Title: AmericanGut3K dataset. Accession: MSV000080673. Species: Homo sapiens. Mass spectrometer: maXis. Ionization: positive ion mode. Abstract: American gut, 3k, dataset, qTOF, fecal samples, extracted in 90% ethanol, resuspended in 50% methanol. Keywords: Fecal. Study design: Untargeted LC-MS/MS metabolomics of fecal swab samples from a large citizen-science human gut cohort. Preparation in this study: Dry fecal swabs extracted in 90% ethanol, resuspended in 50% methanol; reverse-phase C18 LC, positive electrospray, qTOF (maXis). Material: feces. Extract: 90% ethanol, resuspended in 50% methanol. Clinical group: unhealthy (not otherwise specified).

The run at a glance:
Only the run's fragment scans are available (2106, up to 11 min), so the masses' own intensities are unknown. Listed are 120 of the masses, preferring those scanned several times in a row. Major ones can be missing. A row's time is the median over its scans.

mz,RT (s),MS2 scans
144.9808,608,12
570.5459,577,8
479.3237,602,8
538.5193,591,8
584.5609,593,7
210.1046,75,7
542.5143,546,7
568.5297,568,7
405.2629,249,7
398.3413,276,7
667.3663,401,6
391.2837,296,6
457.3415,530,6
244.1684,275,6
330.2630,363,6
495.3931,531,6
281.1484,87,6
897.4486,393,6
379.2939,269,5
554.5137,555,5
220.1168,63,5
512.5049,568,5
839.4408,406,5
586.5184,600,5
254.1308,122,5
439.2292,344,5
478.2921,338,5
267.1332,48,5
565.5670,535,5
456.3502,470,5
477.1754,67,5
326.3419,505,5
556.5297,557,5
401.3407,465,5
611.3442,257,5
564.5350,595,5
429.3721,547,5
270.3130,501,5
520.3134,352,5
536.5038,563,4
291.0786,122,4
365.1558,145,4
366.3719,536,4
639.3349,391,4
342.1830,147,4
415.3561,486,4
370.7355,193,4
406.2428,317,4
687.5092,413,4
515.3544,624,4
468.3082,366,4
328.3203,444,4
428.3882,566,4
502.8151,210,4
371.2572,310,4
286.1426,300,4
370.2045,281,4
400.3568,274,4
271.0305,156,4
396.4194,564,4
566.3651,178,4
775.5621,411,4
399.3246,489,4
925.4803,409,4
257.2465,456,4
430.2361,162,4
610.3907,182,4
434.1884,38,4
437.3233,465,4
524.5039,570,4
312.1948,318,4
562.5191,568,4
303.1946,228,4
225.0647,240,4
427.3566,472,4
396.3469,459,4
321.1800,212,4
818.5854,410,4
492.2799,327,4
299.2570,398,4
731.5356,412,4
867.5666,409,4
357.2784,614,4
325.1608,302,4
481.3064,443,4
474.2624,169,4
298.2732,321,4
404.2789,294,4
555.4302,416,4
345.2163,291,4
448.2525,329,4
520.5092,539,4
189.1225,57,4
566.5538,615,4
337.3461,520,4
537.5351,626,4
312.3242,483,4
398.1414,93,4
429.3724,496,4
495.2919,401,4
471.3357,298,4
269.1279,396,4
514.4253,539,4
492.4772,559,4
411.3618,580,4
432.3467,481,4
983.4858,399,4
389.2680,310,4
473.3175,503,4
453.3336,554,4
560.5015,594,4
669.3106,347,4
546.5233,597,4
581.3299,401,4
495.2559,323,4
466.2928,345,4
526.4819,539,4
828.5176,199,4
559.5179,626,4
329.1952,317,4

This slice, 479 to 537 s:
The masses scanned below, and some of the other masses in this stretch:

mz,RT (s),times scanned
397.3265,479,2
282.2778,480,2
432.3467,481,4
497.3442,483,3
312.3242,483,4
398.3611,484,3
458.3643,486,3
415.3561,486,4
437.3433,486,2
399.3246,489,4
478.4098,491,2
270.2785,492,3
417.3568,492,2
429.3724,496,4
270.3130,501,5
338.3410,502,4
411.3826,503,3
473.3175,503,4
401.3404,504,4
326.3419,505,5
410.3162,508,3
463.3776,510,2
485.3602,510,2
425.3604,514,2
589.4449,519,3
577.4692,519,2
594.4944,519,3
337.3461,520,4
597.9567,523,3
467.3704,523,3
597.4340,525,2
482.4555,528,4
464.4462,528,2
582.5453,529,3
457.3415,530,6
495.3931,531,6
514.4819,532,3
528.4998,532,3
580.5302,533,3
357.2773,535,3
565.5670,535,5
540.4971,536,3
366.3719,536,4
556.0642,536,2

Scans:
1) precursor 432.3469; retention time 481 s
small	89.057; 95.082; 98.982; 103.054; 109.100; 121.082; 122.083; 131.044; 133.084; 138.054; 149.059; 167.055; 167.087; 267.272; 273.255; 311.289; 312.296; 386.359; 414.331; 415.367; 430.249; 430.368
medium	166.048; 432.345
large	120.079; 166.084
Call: [M+H]+ of C27H45NO3; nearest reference CCCCCCCCCCCCCCCCCC(=O)NC(Cc1ccccc1)C(=O)O, or a close isomer. Chain, branch and double-bond positions are not determined.
Peak assignments:
- 103.054: C8H7+
- 109.100: C8H13+
- 120.079: C8H10N+
- 149.059: C9H9O2+
- 166.084: C9H12NO2+
- 432.345: C27H46NO3+ (precursor)

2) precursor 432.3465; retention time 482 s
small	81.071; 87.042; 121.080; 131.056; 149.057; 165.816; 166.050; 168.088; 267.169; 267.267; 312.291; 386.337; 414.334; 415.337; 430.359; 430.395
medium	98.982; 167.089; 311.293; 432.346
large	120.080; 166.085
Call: [M+H]+ of C27H45NO3; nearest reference CCCCCCCCCCCCCCCCCC(=O)NC(Cc1ccccc1)C(=O)O, or a close isomer. Branching and double-bond position are not determined by this spectrum.
Peak assignments:
- 120.080: C8H10N+
- 166.085: C9H12NO2+
- 432.346: C27H46NO3+ (precursor)

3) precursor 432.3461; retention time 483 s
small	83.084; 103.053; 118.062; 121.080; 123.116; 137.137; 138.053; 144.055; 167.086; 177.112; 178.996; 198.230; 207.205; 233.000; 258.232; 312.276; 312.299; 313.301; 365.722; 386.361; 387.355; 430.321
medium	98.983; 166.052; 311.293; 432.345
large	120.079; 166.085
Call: C27H45NO3, [M+H]+: CCCCCCCCCCCCCCCCCC(=O)NC(Cc1ccccc1)C(=O)O or an isomer (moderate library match). Chain isomers are possible.
Peak assignments:
- 83.084: C6H11+
- 103.053: C8H7+
- 120.079: C8H10N+
- 138.053: C7H8NO2+
- 166.085: C9H12NO2+
- 432.345: C27H46NO3+ (precursor)

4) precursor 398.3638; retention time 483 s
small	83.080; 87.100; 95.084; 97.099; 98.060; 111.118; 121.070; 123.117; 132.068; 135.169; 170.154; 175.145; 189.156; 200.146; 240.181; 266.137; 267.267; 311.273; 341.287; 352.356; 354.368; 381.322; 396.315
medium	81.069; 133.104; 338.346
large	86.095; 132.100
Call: Ion C24H48NO3+, likely [M+H]+ of C24H47NO3; structure open.
Peak assignments:
- 81.069: C6H9+
- 86.095: C5H12N+
- 95.084: C7H11+
- 132.100: C6H14NO2+
- 170.154: C10H20NO+
- 267.267: C18H35O+
- 352.356: C23H46NO+
- 354.368: C23H48NO+
Possible structures for C24H47NO3 [M+H]+ (probability):
- 35% 4-methyl-2-(octadecanoylamino)pentanoic acid, CCCCCCCCCCCCCCCCCC(=O)NC(CC(C)C)C(=O)O
- 5% 3-methyl-2-(octadecanoylamino)pentanoic acid, CCCCCCCCCCCCCCCCCC(=O)NC(C(=O)O)C(C)CC
- 60% not listed

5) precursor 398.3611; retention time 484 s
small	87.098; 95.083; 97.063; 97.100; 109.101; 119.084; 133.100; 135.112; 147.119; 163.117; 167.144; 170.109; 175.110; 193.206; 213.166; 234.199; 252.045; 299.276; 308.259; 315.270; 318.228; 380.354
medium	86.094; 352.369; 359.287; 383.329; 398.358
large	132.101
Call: Ion C24H48NO3+, likely [M+H]+ of C24H47NO3; structure open.
Peak assignments:
- 97.063: C6H9O+
- 97.100: C7H13+
- 109.101: C8H13+
- 132.101: C6H14NO2+
- 133.100: C10H13+
- 398.358: C24H48NO3+ (precursor)
Possible structures for C24H47NO3 [M+H]+ (probability):
- 21% 4-methyl-2-(octadecanoylamino)pentanoic acid, CCCCCCCCCCCCCCCCCC(=O)NC(CC(C)C)C(=O)O
- 6% 2-(octadecanoylamino)hexanoic acid, CCCCCCCCCCCCCCCCCC(=O)NC(CCCC)C(=O)O
- 73% not listed

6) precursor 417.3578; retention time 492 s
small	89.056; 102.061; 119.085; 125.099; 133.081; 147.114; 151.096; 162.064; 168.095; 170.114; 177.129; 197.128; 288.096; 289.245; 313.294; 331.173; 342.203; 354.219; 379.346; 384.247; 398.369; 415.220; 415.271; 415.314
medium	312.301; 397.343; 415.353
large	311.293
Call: Ion C24H49O5+, likely [M+H]+ of C24H48O5; structure open.
Peak assignments:
- 311.293: C20H39O2+
Possible structures for C24H48O5 [M+H]+ (probability):
- 49% 2-[2-(2-hydroxyethoxy)ethoxy]ethyl octadecanoate, CCCCCCCCCCCCCCCCCC(=O)OCCOCCOCCO
- 20% 2-[2-(2-hydroxyethoxy)ethoxy]ethyl 16-methylheptadecanoate, CC(C)CCCCCCCCCCCCCCC(=O)OCCOCCOCCO
- 31% not listed

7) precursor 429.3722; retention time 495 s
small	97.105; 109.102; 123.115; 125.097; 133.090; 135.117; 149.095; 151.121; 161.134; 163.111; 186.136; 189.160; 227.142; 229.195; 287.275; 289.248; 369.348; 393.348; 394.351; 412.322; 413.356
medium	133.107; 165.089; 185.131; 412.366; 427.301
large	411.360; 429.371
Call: Composition C29H49O2+; not identified further.
Peak assignments:
- 109.102: C8H13+
- 123.115: C9H15+
- 135.117: C10H15+
- 149.095: C10H13O+
- 163.111: C11H15O+
- 165.089: C10H13O2+
- 185.131: C14H17+
- 289.248: C20H33O+
- 369.348: C27H45+
- 393.348: C29H45+
- 411.360: C29H47O+
- 429.371: C29H49O2+ (precursor)

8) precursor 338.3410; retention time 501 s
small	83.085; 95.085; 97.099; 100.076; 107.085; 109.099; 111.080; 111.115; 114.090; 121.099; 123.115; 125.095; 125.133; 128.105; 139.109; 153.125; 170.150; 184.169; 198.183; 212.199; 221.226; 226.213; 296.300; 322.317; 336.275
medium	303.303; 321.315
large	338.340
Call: Ion C22H44NO+, likely [M+H]+ of C22H43NO; structure open.
Peak assignments:
- 83.085: C6H11+
- 95.085: C7H11+
- 100.076: C5H10NO+
- 107.085: C8H11+
- 109.099: C8H13+
- 111.080: C7H11O+
- 111.115: C8H15+
- 114.090: C6H12NO+
- 121.099: C9H13+
- 123.115: C9H15+
- 125.095: C8H13O+
- 125.133: C9H17+
- 128.105: C7H14NO+
- 153.125: C10H17O+
- 184.169: C11H22NO+
- 198.183: C12H24NO+
- 212.199: C13H26NO+
- 221.226: C16H29+
- 303.303: C22H39+
- 321.315: C22H41O+
- 338.340: C22H44NO+ (precursor)

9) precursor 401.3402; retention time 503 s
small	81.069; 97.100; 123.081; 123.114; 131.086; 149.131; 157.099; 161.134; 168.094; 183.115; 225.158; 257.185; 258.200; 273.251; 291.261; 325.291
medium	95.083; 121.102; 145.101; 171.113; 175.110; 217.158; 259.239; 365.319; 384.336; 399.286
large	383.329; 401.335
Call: Composition C27H45O2+; not identified further. Class: Steroids and steroid derivatives.
Peak assignments:
- 81.069: C6H9+
- 97.100: C7H13+
- 131.086: C10H11+
- 145.101: C11H13+
- 149.131: C11H17+
- 157.099: C12H13+
- 175.110: C12H15O+
- 183.115: C14H15+
- 217.158: C15H21O+
- 259.239: C19H31+
- 365.319: C27H41+
- 383.329: C27H43O+
- 401.335: C27H45O2+ (precursor)
Possible structures for C27H44O2 [M+H]+ (probability):
- 25% alfacalcidol, C=C1C(=CC=C2CCCC3(C)C2CCC3C(C)CCCC(C)C)CC(O)CC1O
- 11% 7-Oxocholesterol, CC(C)CCCC(C)C1CCC2C3C(=O)C=C4CC(O)CCC4(C)C3CCC12C
- 6% 7-Dehydrocholesterol 5,6-oxide, CC(C)CCCC(C)C1CCC2C3=CC4OC45CC(O)CCC5(C)C3CCC21C
- 58% not listed

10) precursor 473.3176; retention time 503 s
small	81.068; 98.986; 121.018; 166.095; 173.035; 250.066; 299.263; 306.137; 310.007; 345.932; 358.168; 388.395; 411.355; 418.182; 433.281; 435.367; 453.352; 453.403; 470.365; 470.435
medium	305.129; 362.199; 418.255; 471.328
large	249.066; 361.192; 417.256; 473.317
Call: Ion C29H46O3P+, likely [M+H]+ of C29H45O3P; structure open.
Peak assignments:
- 173.035: C7H10O3P+
- 249.066: C13H14O3P+
- 305.129: C17H22O3P+
- 361.192: C21H30O3P+
- 417.256: C25H38O3P+
- 473.317: C29H46O3P+ (precursor)
Possible structures for C29H45O3P [M+H]+ (probability):
- 25% CC(C)(C)c1ccc(OP(C)(=O)Oc2ccc(C(C)(C)C)cc2C(C)(C)C)c(C(C)(C)C)c1
- 14% bis(2,4-ditert-butylphenyl) methyl phosphite, COP(Oc1ccc(C(C)(C)C)cc1C(C)(C)C)Oc1ccc(C(C)(C)C)cc1C(C)(C)C
- 11% Cc1cc(C(C)(C)C)c(OP(O)Oc2ccc(C(C)(C)C)cc2C(C)(C)C)c(C(C)(C)C)c1
- 50% not listed

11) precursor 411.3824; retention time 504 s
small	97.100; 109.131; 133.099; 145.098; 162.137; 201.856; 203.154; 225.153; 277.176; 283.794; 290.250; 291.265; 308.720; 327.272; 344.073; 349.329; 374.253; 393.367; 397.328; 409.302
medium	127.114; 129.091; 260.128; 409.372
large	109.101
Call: Composition C26H51O3+; not identified further.
Peak assignments:
- 97.100: C7H13+
- 109.101: C8H13+
- 129.091: C7H13O2+
- 393.367: C26H49O2+

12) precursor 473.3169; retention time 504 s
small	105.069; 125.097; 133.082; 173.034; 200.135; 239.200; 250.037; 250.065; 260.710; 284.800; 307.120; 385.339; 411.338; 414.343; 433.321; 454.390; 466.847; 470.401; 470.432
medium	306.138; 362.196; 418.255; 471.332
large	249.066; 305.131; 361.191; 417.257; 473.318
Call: Ion C29H46O3P+, likely [M+H]+ of C29H45O3P; structure open.
Peak assignments:
- 105.069: C8H9+
- 173.034: C7H10O3P+
- 361.191: C21H30O3P+
- 473.318: C29H46O3P+ (precursor)
Possible structures for C29H45O3P [M+H]+ (probability):
- 25% CC(C)(C)c1ccc(OP(C)(=O)Oc2ccc(C(C)(C)C)cc2C(C)(C)C)c(C(C)(C)C)c1
- 14% bis(2,4-ditert-butylphenyl) methyl phosphite, COP(Oc1ccc(C(C)(C)C)cc1C(C)(C)C)Oc1ccc(C(C)(C)C)cc1C(C)(C)C
- 11% Cc1cc(C(C)(C)C)c(OP(O)Oc2ccc(C(C)(C)C)cc2C(C)(C)C)c(C(C)(C)C)c1
- 50% not listed

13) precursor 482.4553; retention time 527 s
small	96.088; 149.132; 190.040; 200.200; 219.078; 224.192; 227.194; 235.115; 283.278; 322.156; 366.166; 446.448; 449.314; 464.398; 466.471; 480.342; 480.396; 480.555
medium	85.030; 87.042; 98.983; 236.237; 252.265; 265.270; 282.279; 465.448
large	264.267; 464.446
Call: Level 3: Cer 18:1;O2/12:0 | C30H59NO3 | [M+H]+.
Peak assignments:
- 149.132: C11H17+
- 236.237: C16H30N+
- 252.265: C17H34N+
- 264.267: C18H34N+
- 282.279: C18H36NO+
- 464.446: C30H58NO2+

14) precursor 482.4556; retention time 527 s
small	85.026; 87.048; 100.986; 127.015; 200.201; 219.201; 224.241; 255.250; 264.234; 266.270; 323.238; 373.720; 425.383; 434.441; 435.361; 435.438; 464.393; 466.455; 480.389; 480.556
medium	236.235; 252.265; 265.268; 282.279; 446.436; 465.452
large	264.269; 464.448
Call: Lipid: Cer 18:1;O2/12:0 (C30H59NO3, [M+H]+). Double-bond positions are not determined.
Peak assignments:
- 236.235: C16H30N+
- 264.269: C18H34N+
- 282.279: C18H36NO+
- 446.436: C30H56NO+

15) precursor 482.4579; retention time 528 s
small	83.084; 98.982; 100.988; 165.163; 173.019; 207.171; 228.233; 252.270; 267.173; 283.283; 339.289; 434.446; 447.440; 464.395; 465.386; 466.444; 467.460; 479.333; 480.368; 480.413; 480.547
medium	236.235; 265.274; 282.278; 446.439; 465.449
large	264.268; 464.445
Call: The fragments point to ceramide: Cer 18:1;O2/12:0, C30H59NO3, [M+H]+.
Peak assignments:
- 236.235: C16H30N+
- 264.268: C18H34N+
- 282.278: C18H36NO+
- 464.445: C30H58NO2+

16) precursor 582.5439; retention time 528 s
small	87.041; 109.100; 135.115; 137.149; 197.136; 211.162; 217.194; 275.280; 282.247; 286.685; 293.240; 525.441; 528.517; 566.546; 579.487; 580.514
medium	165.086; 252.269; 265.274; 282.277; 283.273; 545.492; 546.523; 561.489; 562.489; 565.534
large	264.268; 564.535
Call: Ion C36H72NO4+, likely [M+H]+ of C36H71NO4; structure open. Class: Sphingolipids.
Peak assignments:
- 109.100: C8H13+
- 135.115: C10H15+
- 217.194: C16H25+
- 252.269: C17H34N+
- 264.268: C18H34N+
- 282.277: C18H36NO+
- 546.523: C36H68NO2+
- 564.535: C36H70NO3+

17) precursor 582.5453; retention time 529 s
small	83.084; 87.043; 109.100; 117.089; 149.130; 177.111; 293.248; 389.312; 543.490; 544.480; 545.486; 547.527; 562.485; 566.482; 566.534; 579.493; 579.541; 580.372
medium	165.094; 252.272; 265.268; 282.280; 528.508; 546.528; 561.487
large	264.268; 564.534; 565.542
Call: Ion C36H72NO4+, likely [M+H]+ of C36H71NO4; structure open.
Peak assignments:
- 83.084: C6H11+
- 87.043: C4H7O2+
- 109.100: C8H13+
- 264.268: C18H34N+
- 528.508: C36H66NO+
- 564.534: C36H70NO3+

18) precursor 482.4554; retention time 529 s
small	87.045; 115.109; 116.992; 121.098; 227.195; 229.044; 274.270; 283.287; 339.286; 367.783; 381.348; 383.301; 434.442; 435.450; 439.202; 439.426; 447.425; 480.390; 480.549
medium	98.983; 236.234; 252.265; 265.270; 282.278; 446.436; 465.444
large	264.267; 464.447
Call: The fragments point to ceramide: Cer 18:1;O2/12:0, C30H59NO3, [M+H]+.
Peak assignments:
- 236.234: C16H30N+
- 252.265: C17H34N+
- 264.267: C18H34N+
- 282.278: C18H36NO+
- 464.447: C30H58NO2+

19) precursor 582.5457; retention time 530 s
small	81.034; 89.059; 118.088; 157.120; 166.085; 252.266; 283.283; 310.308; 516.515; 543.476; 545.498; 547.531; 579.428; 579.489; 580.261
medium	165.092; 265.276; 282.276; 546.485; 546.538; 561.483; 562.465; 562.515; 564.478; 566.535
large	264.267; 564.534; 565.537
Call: Ion C36H72NO4+, likely [M+H]+ of C36H71NO4; structure open.
Peak assignments:
- 81.034: C5H5O+
- 166.085: C9H12NO2+
- 252.266: C17H34N+
- 264.267: C18H34N+
- 282.276: C18H36NO+
- 310.308: C20H40NO+
- 564.534: C36H70NO3+

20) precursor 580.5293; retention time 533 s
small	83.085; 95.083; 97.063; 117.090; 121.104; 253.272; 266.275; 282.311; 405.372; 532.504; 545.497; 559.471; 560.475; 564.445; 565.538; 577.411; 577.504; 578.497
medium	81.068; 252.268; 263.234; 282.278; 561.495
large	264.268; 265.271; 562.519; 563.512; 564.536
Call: Ion C36H70NO4+, likely [M+H]+ of C36H69NO4; structure open.
Peak assignments:
- 81.068: C6H9+
- 83.085: C6H11+
- 97.063: C6H9O+
- 117.090: C6H13O2+
- 252.268: C17H34N+
- 263.234: C18H31O+
- 264.268: C18H34N+
- 282.278: C18H36NO+
- 405.372: C27H49O2+
- 532.504: C35H66NO2+
- 562.519: C36H68NO3+

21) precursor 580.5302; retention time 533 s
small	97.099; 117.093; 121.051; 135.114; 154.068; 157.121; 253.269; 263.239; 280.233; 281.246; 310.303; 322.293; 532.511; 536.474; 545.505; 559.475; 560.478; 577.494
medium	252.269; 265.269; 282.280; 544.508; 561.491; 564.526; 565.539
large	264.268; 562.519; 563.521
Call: Ion C36H70NO4+, likely [M+H]+ of C36H69NO4; structure open.
Peak assignments:
- 157.121: C9H17O2+
- 252.269: C17H34N+
- 264.268: C18H34N+
- 281.246: C18H33O2+
- 544.508: C36H66NO2+
- 562.519: C36H68NO3+

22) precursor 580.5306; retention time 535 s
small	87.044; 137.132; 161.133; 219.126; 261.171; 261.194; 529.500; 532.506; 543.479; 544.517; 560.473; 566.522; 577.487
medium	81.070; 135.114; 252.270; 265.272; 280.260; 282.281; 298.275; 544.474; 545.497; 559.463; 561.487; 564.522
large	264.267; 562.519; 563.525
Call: Ion C36H70NO4+, likely [M+H]+ of C36H69NO4; structure open. Class: Sphingolipids.
Peak assignments:
- 81.070: C6H9+
- 87.044: C4H7O2+
- 137.132: C10H17+
- 264.267: C18H34N+
- 280.260: C18H34NO+
- 532.506: C35H66NO2+
- 562.519: C36H68NO3+

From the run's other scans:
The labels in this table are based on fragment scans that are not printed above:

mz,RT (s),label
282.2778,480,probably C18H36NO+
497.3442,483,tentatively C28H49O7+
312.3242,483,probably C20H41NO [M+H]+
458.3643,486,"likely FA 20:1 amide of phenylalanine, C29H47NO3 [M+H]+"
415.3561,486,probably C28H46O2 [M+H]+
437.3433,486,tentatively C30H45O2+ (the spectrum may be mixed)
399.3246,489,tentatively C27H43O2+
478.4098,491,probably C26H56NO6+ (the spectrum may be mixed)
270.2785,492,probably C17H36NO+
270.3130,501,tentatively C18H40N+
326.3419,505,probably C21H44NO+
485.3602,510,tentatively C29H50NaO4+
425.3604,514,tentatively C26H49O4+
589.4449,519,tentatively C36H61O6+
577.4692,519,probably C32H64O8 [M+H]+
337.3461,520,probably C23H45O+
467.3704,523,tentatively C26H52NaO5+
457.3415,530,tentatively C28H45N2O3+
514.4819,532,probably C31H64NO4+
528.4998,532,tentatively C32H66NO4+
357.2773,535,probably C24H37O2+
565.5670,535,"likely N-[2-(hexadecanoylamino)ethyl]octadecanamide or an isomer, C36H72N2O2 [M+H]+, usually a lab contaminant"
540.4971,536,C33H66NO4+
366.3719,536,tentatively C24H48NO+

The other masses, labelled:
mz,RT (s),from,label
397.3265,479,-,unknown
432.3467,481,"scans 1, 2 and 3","tentatively CCCCCCCCCCCCCCCCCC(=O)NC(Cc1ccccc1)C(=O)O or an isomer, C27H45NO3 [M+H]+"
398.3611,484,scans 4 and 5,probably C24H47NO3 [M+H]+
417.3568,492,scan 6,probably C24H48O5 [M+H]+
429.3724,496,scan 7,C29H49O2+
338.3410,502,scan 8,probably C22H43NO [M+H]+
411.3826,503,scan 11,C26H51O3+
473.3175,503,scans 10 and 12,probably C29H45O3P [M+H]+
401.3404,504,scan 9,C27H45O2+
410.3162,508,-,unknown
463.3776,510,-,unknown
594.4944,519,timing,probably [M+NH4]+ of the molecule that gives 577.4692 (C32H64O8)
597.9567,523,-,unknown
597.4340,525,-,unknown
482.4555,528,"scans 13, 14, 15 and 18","Cer 18:1;O2/12:0, C30H59NO3 [M+H]+"
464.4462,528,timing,probably [M+H-H2O]+ of the molecule that gives 482.4555 (Cer 18:1;O2/12:0)
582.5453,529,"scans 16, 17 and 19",probably C36H71NO4 [M+H]+
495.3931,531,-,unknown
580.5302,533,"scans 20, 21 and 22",probably C36H69NO4 [M+H]+
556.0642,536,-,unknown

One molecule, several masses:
- At 519 s, 2 masses probably come from one molecule, C32H64O8: 577.4692 [M+H]+ and 594.4944 [M+NH4]+.
- At 528 s, 2 masses probably come from one molecule, Cer 18:1;O2/12:0 (C30H59NO3): 482.4555 [M+H]+ and 464.4462 [M+H-H2O]+.